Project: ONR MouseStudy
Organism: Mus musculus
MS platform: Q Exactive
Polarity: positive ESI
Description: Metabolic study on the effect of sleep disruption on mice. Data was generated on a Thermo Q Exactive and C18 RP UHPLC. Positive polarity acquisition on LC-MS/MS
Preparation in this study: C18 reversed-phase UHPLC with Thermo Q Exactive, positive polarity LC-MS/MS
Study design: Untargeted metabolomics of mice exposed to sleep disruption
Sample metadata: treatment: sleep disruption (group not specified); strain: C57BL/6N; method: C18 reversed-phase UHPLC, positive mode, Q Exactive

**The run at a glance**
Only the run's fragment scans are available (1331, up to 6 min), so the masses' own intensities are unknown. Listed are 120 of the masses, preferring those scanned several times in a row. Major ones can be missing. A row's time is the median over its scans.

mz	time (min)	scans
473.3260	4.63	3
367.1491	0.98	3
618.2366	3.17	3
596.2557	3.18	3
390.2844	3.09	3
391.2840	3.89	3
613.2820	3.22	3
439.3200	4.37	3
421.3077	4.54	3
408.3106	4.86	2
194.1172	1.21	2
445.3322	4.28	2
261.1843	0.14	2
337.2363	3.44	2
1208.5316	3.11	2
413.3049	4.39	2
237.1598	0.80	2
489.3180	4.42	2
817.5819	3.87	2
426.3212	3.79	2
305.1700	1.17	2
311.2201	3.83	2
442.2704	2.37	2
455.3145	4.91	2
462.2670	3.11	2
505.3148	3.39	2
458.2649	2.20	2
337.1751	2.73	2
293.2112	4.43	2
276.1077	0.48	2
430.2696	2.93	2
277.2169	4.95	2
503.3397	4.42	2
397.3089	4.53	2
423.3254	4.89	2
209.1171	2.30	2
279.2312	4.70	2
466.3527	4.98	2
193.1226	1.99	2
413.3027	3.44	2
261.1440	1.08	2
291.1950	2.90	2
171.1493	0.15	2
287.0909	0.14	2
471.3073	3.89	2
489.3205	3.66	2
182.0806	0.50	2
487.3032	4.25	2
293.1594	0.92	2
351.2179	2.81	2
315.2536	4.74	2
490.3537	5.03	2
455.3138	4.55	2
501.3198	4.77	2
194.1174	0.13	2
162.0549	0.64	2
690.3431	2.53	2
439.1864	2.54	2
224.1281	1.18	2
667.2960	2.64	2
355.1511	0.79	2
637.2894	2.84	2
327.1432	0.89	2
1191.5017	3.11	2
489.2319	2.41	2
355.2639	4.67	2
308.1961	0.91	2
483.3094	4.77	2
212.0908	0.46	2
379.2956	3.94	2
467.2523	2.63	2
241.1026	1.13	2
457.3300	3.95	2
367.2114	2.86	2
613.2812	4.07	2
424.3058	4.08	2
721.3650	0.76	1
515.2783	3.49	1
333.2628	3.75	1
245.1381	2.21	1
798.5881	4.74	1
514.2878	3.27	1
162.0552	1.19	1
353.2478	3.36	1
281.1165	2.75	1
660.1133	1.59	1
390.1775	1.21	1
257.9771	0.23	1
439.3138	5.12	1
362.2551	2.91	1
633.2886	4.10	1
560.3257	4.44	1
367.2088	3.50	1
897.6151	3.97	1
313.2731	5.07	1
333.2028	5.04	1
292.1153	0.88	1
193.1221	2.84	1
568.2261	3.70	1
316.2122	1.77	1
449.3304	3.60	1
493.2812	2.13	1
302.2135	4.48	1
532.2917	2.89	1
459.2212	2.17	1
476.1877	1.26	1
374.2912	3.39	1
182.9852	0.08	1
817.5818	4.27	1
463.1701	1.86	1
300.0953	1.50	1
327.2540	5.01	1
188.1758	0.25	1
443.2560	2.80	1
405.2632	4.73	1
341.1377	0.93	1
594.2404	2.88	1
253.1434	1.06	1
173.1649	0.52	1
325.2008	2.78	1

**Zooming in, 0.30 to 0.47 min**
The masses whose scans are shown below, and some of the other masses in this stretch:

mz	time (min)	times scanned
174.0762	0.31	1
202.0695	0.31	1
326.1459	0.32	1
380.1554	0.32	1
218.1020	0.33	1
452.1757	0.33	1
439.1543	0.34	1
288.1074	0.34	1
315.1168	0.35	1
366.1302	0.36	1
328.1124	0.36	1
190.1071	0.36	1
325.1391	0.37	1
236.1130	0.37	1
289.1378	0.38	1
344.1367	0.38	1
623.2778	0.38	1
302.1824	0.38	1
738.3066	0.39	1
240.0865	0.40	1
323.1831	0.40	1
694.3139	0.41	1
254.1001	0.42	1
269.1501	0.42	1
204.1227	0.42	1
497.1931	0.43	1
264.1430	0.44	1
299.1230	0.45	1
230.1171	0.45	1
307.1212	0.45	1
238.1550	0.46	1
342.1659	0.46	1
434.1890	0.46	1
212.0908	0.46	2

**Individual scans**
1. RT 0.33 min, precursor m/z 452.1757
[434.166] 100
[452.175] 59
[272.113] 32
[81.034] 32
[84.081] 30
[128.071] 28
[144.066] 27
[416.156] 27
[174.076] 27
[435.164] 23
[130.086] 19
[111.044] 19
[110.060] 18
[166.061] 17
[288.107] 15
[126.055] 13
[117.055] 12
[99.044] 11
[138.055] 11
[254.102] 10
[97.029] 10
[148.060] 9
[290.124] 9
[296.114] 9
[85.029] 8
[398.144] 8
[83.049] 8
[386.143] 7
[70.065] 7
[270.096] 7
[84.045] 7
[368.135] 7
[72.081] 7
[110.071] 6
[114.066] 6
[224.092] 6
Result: Composition C18H30NO12+; not identified further.
Fragment ions: m/z 70.065 C4H8N+; m/z 72.081 C4H10N+; m/z 81.034 C5H5O+; m/z 83.049 C5H7O+; m/z 84.045 C4H6NO+; m/z 84.081 C5H10N+; m/z 85.029 C4H5O2+; m/z 97.029 C5H5O2+; m/z 99.044 C5H7O2+; m/z 110.060 C6H8NO+; m/z 111.044 C6H7O2+; m/z 117.055 C5H9O3+; m/z 126.055 C6H8NO2+; m/z 128.071 C6H10NO2+; m/z 130.086 C6H12NO2+; m/z 138.055 C7H8NO2+; m/z 144.066 C6H10NO3+; m/z 148.060 C5H10NO4+; m/z 174.076 C7H12NO4+; m/z 224.092 C11H14NO4+; m/z 254.102 C12H16NO5+ loss of C6H14O7; m/z 270.096 C12H16NO6+ loss of C6H14O6; m/z 272.113 C12H18NO6+ loss of C6H12O6; m/z 288.107 C12H18NO7+ loss of C6H12O5; m/z 290.124 C12H20NO7+ loss of C6H10O5; m/z 368.135 C17H22NO8+; m/z 386.143 C17H24NO9+; m/z 398.144 C18H24NO9+ loss of 3 H2O; m/z 416.156 C18H26NO10+ loss of 2 H2O; m/z 434.166 C18H28NO11+ loss of H2O; m/z 452.175 C18H30NO12+ (precursor)

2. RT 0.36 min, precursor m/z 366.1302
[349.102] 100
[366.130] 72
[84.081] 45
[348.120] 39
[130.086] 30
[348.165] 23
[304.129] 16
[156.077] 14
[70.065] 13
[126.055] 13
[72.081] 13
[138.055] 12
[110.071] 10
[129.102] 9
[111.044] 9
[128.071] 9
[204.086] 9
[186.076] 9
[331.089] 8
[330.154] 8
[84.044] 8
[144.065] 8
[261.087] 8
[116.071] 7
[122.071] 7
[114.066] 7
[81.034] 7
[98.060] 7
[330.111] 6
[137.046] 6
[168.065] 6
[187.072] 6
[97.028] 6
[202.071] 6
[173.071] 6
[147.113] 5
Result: Tentative composition C16H20N3O7+.
Fragment ions: m/z 70.065 C4H8N+; m/z 72.081 C4H10N+; m/z 81.034 C5H5O+; m/z 84.044 C4H6NO+; m/z 84.081 C5H10N+; m/z 97.028 C5H5O2+; m/z 98.060 C5H8NO+; m/z 110.071 C5H8N3+; m/z 111.044 C6H7O2+; m/z 114.066 C4H8N3O+; m/z 116.071 C5H10NO2+; m/z 122.071 C6H8N3+; m/z 126.055 C6H8NO2+; m/z 128.071 C6H10NO2+; m/z 129.102 C6H13N2O+; m/z 130.086 C6H12NO2+; m/z 138.055 C7H8NO2+; m/z 144.065 C6H10NO3+; m/z 156.077 C6H10N3O2+; m/z 168.065 C8H10NO3+ loss of C8H10N2O4; m/z 173.071 C10H9N2O+ loss of C6H11NO6; m/z 186.076 C8H12NO4+ loss of C8H8N2O3; m/z 187.072 C7H11N2O4+ loss of C9H9NO3; m/z 202.071 C8H12NO5+ loss of C8H8N2O2; m/z 204.086 C8H14NO5+ loss of C8H6N2O2; m/z 261.087 C13H13N2O4+ loss of C3H7NO3; m/z 304.129 C15H18N3O4+ loss of CH2O3; m/z 348.120 C16H18N3O6+ loss of H2O; m/z 349.102 C16H17N2O7+ loss of NH3; m/z 366.130 C16H20N3O7+ (precursor)

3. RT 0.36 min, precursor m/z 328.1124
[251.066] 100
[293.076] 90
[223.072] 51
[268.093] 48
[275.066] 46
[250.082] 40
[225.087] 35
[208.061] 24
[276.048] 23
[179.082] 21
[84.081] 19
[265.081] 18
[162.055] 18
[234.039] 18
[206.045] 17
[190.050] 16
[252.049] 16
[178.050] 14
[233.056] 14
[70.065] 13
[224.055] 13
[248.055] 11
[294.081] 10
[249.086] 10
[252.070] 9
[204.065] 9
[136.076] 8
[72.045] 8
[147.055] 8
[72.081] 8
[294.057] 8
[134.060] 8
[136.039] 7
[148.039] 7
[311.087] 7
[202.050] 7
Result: Reads as metal adduct ion.

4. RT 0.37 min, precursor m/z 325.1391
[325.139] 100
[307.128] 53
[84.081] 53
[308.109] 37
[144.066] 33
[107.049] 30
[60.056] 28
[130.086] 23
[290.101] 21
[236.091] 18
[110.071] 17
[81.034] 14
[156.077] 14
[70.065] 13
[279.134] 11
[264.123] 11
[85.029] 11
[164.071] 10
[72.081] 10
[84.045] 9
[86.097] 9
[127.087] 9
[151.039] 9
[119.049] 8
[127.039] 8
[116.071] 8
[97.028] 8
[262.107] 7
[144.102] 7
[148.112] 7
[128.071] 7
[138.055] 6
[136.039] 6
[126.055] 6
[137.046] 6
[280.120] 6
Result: Likely formula C15H20N2O6 ([M+H]+, ion C15H21N2O6+).
Fragment ions: m/z 70.065 C4H8N+; m/z 72.081 C4H10N+; m/z 81.034 C5H5O+; m/z 84.045 C4H6NO+; m/z 84.081 C5H10N+; m/z 85.029 C4H5O2+; m/z 86.097 C5H12N+; m/z 97.028 C5H5O2+; m/z 107.049 C7H7O+; m/z 116.071 C5H10NO2+; m/z 119.049 C8H7O+; m/z 126.055 C6H8NO2+ loss of C9H13NO4; m/z 127.039 C6H7O3+ loss of C9H14N2O3; m/z 127.087 C6H11N2O+ loss of C9H10O5; m/z 128.071 C6H10NO2+ loss of C9H11NO4; m/z 130.086 C6H12NO2+ loss of C9H9NO4; m/z 136.039 C7H6NO2+ loss of C8H15NO4; m/z 138.055 C7H8NO2+ loss of C8H13NO4; m/z 144.066 C6H10NO3+ loss of C9H11NO3; m/z 144.102 C7H14NO2+ loss of C8H7NO4; m/z 148.112 C10H14N+ loss of C5H7NO6; m/z 151.039 C8H7O3+ loss of C7H14N2O3; m/z 164.071 C9H10NO2+ loss of C6H11NO4; m/z 236.091 C12H14NO4+ loss of C3H7NO2; m/z 262.107 C14H16NO4+ loss of CH5NO2; m/z 264.123 C14H18NO4+ loss of CH3NO2; m/z 279.134 C14H19N2O4+ loss of CH2O2; m/z 280.120 C14H18NO5+ loss of CH3NO; m/z 290.101 C15H16NO5+ loss of H2O + NH3; m/z 307.128 C15H19N2O5+ loss of H2O; m/z 325.139 C15H21N2O6+ (precursor)

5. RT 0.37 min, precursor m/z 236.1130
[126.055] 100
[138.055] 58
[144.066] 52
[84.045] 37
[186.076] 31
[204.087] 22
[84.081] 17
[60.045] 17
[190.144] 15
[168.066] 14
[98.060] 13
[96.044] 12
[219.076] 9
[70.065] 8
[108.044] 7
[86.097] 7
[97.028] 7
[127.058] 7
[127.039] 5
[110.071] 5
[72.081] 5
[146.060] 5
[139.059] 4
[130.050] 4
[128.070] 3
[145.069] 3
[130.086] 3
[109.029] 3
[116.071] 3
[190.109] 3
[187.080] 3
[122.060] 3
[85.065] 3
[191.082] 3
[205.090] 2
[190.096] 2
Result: [M+H]+ of C9H17NO6; probably Methyl 2-acetamido-2-deoxy-glucopyranoside, COC1OC(CO)C(O)C(O)C1NC(C)=O or a near isomer.
Candidates for C9H17NO6 [M+H]+, with the chance of each: 29% Methyl 2-acetamido-2-deoxy-glucopyranoside, COC1OC(CO)C(O)C(O)C1NC(C)=O; 4% COC1OC(CO)C(O)C(NC(C)=O)C1O; 3% COC1OC(C(O)CO)C(O)C1NC(C)=O; 64% something else
Fragment ions: m/z 60.045 C2H6NO+ loss of C7H12O5; m/z 70.065 C4H8N+ loss of C5H10O6; m/z 72.081 C4H10N+ loss of C5H8O6; m/z 84.045 C4H6NO+ loss of C5H12O5; m/z 84.081 C5H10N+ loss of C4H8O6; m/z 86.097 C5H12N+ loss of C4H6O6; m/z 96.044 C5H6NO+; m/z 97.028 C5H5O2+; m/z 98.060 C5H8NO+ loss of C4H10O5; m/z 108.044 C6H6NO+; m/z 126.055 C6H8NO2+; m/z 127.039 C6H7O3+; m/z 138.055 C7H8NO2+; m/z 144.066 C6H10NO3+ loss of C3H8O3; m/z 146.060 C9H8NO+; m/z 168.066 C8H10NO3+; m/z 186.076 C8H12NO4+; m/z 204.087 C8H14NO5+ loss of CH4O

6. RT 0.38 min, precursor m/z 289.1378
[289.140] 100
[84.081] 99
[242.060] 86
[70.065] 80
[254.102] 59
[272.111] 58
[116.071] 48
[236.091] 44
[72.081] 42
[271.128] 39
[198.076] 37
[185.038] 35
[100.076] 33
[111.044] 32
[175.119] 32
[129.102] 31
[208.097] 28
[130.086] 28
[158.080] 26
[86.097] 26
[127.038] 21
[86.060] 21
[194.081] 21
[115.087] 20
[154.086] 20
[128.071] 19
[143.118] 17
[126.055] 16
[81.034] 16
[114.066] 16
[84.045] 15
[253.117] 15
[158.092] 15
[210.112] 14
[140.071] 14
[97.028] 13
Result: Tentative composition C12H21N2O6+. A better scan would help confirm this.
Fragment ions: m/z 70.065 C4H8N+; m/z 72.081 C4H10N+; m/z 81.034 C5H5O+; m/z 84.045 C4H6NO+; m/z 84.081 C5H10N+; m/z 86.060 C4H8NO+; m/z 86.097 C5H12N+; m/z 97.028 C5H5O2+ loss of C7H16N2O4; m/z 100.076 C5H10NO+ loss of C7H11NO5; m/z 111.044 C6H7O2+ loss of C6H14N2O4; m/z 115.087 C5H11N2O+ loss of C7H10O5; m/z 116.071 C5H10NO2+ loss of C7H11NO4; m/z 126.055 C6H8NO2+ loss of C6H13NO4; m/z 127.038 C6H7O3+ loss of C6H14N2O3; m/z 128.071 C6H10NO2+ loss of C6H11NO4; m/z 129.102 C6H13N2O+ loss of C6H8O5; m/z 130.086 C6H12NO2+ loss of C6H9NO4; m/z 140.071 C7H10NO2+ loss of C5H11NO4; m/z 143.118 C7H15N2O+ loss of C5H6O5; m/z 154.086 C8H12NO2+ loss of C4H9NO4; m/z 158.080 C7H12NO3+ loss of C5H9NO3; m/z 194.081 C10H12NO3+; m/z 198.076 C9H12NO4+ loss of C3H9NO2; m/z 208.097 C11H14NO3+; m/z 210.112 C11H16NO3+ loss of CH5NO3; m/z 236.091 C12H14NO4+ loss of 2 H2O + NH3; m/z 253.117 C12H17N2O4+ loss of 2 H2O; m/z 254.102 C12H16NO5+ loss of H2O + NH3; m/z 271.128 C12H19N2O5+ loss of H2O; m/z 272.111 C12H18NO6+ loss of NH3; m/z 289.140 C12H21N2O6+ (precursor)

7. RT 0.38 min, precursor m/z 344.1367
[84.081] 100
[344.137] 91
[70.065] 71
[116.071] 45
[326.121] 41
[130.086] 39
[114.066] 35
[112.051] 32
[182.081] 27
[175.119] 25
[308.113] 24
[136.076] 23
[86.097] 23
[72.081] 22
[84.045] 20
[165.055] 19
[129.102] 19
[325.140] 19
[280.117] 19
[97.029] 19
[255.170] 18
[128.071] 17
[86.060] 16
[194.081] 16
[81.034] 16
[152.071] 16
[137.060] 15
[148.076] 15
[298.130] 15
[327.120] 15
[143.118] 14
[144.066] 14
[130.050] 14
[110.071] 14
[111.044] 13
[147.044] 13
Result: Neutral losses: CH2O2 to 298.130. Small ions: 144.066 C6H10NO3+, 130.050 C5H8NO3+, 116.071 C5H10NO2+, 86.097 C5H12N+, 86.060 C4H8NO+, 84.081 C5H10N+, 84.045 C4H6NO+, 72.081 C4H10N+, 70.065 C4H8N+. Often a marker: 86.097 (leucine or isoleucine immonium), 84.081 (lysine or pipecolate immonium), 84.045 (glutamate or glutamine fragment); isomers are possible.

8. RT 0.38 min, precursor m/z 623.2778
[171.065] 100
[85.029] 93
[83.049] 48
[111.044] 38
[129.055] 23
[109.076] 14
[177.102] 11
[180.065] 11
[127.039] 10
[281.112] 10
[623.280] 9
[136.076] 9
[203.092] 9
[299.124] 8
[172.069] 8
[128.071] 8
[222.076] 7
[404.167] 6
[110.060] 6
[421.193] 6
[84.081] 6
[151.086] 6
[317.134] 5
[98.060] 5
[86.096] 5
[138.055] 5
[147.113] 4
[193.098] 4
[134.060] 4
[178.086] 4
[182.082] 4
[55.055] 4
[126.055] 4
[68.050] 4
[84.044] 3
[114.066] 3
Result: Small ions: 109.076 C6H9N2+, 85.029 C4H5O2+, 84.081 C5H10N+.

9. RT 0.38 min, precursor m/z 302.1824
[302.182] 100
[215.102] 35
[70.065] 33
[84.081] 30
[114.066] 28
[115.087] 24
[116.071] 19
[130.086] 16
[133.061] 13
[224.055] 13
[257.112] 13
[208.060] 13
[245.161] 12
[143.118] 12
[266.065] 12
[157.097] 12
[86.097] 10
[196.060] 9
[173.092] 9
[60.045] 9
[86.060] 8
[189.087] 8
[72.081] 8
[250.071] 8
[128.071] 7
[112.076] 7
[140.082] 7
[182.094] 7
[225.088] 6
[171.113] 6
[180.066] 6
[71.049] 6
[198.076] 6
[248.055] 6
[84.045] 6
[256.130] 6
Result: Small ions: 116.071 C5H10NO2+, 115.087 C5H11N2O+, 86.097 C5H12N+, 86.060 C4H8NO+, 84.081 C5H10N+, 84.045 C4H6NO+, 72.081 C4H10N+, 71.049 C4H7O+, 70.065 C4H8N+, 60.045 C2H6NO+. Often a marker: 86.097 (leucine or isoleucine immonium), 84.081 (lysine or pipecolate immonium), 84.045 (glutamate or glutamine fragment); isomers are possible. Formula candidates: C12H24N5O4+, score 0.14.

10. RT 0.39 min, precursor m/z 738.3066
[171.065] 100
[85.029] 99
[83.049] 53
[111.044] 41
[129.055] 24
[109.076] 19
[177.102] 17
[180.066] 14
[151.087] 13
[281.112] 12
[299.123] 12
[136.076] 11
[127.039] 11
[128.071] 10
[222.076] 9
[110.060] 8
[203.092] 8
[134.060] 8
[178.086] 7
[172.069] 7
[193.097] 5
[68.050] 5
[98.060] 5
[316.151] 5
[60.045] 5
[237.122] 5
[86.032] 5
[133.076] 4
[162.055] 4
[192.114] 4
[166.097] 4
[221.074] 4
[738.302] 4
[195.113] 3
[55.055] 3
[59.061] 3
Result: Small ions: 109.076 C6H9N2+, 85.029 C4H5O2+, 68.050 C4H6N+.

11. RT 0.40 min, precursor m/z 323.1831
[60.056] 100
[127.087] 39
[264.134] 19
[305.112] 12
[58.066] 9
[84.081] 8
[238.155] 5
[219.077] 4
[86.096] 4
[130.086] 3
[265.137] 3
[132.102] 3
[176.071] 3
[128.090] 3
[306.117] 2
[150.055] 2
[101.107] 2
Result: Tentative composition C14H23N6O3+.
Fragment ions: m/z 58.066 C3H8N+; m/z 84.081 C5H10N+; m/z 127.087 C6H11N2O+ loss of C8H12N4O2; m/z 238.155 C12H20N3O2+ loss of C2H3N3O; m/z 264.134 C13H18N3O3+ loss of CH5N3

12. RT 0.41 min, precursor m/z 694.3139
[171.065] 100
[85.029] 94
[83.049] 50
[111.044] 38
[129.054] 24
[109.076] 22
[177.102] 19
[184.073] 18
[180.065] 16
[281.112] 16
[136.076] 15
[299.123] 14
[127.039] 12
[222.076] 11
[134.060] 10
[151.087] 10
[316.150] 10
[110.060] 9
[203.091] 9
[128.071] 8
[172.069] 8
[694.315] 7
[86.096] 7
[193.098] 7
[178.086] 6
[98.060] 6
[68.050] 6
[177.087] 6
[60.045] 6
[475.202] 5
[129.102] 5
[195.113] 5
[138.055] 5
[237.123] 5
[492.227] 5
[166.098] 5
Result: Small ions: 109.076 C6H9N2+, 86.096 C5H12N+, 85.029 C4H5O2+, 68.050 C4H6N+, 60.045 C2H6NO+.

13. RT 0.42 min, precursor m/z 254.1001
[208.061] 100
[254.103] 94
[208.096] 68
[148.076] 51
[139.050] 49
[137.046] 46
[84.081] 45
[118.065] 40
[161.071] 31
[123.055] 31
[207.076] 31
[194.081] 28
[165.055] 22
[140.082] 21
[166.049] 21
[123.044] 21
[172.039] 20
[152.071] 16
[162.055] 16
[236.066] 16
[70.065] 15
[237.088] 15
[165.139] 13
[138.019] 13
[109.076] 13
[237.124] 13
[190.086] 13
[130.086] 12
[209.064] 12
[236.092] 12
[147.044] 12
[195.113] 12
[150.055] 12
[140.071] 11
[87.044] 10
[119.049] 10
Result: Tentative composition C12H16NO5+. A better scan would help confirm this.
Fragment ions: m/z 70.065 C4H8N+ loss of C8H8O5; m/z 84.081 C5H10N+ loss of C7H6O5; m/z 87.044 C4H7O2+ loss of C8H9NO3; m/z 118.065 C8H8N+ loss of C4H8O5; m/z 119.049 C8H7O+ loss of C4H9NO4; m/z 123.044 C7H7O2+ loss of C5H9NO3; m/z 130.086 C6H12NO2+ loss of C6H4O3; m/z 138.019 C6H4NO3+ loss of C6H12O2; m/z 140.071 C7H10NO2+ loss of C5H6O3; m/z 147.044 C9H7O2+ loss of C3H9NO3; m/z 148.076 C9H10NO+ loss of C3H6O4; m/z 150.055 C8H8NO2+ loss of C4H8O3; m/z 152.071 C8H10NO2+ loss of C4H6O3; m/z 162.055 C9H8NO2+ loss of C3H8O3; m/z 165.055 C9H9O3+ loss of C3H7NO2; m/z 166.049 C8H8NO3+ loss of C4H8O2; m/z 172.039 C10H6NO2+; m/z 190.086 C11H12NO2+ loss of CH2O2 + H2O; m/z 194.081 C10H12NO3+ loss of C2H4O2; m/z 208.061 C10H10NO4+ loss of C2H6O; m/z 208.096 C11H14NO3+ loss of CH2O2; m/z 236.092 C12H14NO4+ loss of H2O; m/z 254.103 C12H16NO5+ (precursor)

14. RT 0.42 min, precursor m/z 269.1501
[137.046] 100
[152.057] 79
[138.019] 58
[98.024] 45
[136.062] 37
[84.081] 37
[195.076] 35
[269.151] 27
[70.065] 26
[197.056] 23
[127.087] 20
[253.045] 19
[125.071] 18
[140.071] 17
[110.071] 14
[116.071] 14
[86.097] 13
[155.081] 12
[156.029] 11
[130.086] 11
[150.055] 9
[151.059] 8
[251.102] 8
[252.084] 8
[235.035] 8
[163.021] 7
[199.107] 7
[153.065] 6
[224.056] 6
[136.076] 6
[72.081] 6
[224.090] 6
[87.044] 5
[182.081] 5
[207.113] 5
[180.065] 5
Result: Small ions: 116.071 C5H10NO2+, 98.024 C4H4NO2+, 87.044 C4H7O2+, 86.097 C5H12N+, 84.081 C5H10N+, 72.081 C4H10N+, 70.065 C4H8N+. Often a marker: 84.081 (lysine or pipecolate immonium), 70.065 (proline immonium); isomers are possible.

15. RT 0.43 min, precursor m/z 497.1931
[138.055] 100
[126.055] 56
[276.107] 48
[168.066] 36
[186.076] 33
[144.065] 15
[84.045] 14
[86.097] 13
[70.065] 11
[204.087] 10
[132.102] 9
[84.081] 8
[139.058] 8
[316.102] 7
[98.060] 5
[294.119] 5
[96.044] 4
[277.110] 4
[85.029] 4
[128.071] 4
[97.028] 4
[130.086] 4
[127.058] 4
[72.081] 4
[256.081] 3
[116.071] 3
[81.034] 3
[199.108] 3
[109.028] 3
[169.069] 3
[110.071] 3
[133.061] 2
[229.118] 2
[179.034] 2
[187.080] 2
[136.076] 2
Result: [M+H]+ of C19H32N2O13; probably (NAG)(NAM)-None, CC(=O)NC1C(OC2C(CO)OC(O)C(NC(C)=O)C2OC(C)C(=O)O)OC(CO)C(O)C1O or a near isomer. Likely class: Organooxygen compounds.
Candidates for C19H32N2O13 [M+H]+, with the chance of each: 23% (NAG)(NAM)-None, CC(=O)NC1C(OC2C(CO)OC(O)C(NC(C)=O)C2OC(C)C(=O)O)OC(CO)C(O)C1O; 15% beta-MurNAc-(1->4)-GlcpNAc, CC(=O)NC1C(O)OC(CO)C(OC2OC(CO)C(O)C(OC(C)C(=O)O)C2NC(C)=O)C1O; 62% something else
Fragment ions: m/z 70.065 C4H8N+; m/z 84.045 C4H6NO+; m/z 84.081 C5H10N+; m/z 85.029 C4H5O2+; m/z 86.097 C5H12N+; m/z 96.044 C5H6NO+; m/z 98.060 C5H8NO+; m/z 126.055 C6H8NO2+; m/z 132.102 C6H14NO2+; m/z 138.055 C7H8NO2+; m/z 144.065 C6H10NO3+; m/z 168.066 C8H10NO3+; m/z 186.076 C8H12NO4+; m/z 204.087 C8H14NO5+; m/z 276.107 C11H18NO7+; m/z 294.119 C11H20NO8+; m/z 316.102 C13H18NO8+ loss of C6H15NO5

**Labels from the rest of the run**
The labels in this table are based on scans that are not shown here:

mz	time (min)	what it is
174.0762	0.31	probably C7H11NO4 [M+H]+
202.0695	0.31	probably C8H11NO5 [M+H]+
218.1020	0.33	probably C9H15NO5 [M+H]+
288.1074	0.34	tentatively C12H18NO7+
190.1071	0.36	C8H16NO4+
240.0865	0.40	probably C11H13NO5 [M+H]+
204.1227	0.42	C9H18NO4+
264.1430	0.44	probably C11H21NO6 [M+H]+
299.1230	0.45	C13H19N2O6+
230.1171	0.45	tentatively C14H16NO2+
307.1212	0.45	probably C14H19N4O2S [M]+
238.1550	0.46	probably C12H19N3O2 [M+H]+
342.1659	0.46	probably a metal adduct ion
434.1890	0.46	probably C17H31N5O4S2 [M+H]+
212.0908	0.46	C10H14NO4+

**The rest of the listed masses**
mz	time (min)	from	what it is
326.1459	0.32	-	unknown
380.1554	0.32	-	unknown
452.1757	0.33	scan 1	C18H30NO12+
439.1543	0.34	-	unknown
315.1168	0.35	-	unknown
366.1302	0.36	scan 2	tentatively C16H20N3O7+
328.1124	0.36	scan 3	probably a metal adduct ion
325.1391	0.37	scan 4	probably C15H20N2O6 [M+H]+
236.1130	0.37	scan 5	likely Methyl 2-acetamido-2-deoxy-glucopyranoside or an isomer, C9H17NO6 [M+H]+
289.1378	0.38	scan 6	tentatively C12H21N2O6+
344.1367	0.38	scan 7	unknown
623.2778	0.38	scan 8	unknown
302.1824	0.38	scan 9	unknown
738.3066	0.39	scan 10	unknown
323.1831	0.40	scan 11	tentatively C14H23N6O3+
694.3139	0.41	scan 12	unknown
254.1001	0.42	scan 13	tentatively C12H16NO5+
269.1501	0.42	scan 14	unknown
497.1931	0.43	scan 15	likely (NAG)(NAM)-None or an isomer, C19H32N2O13 [M+H]+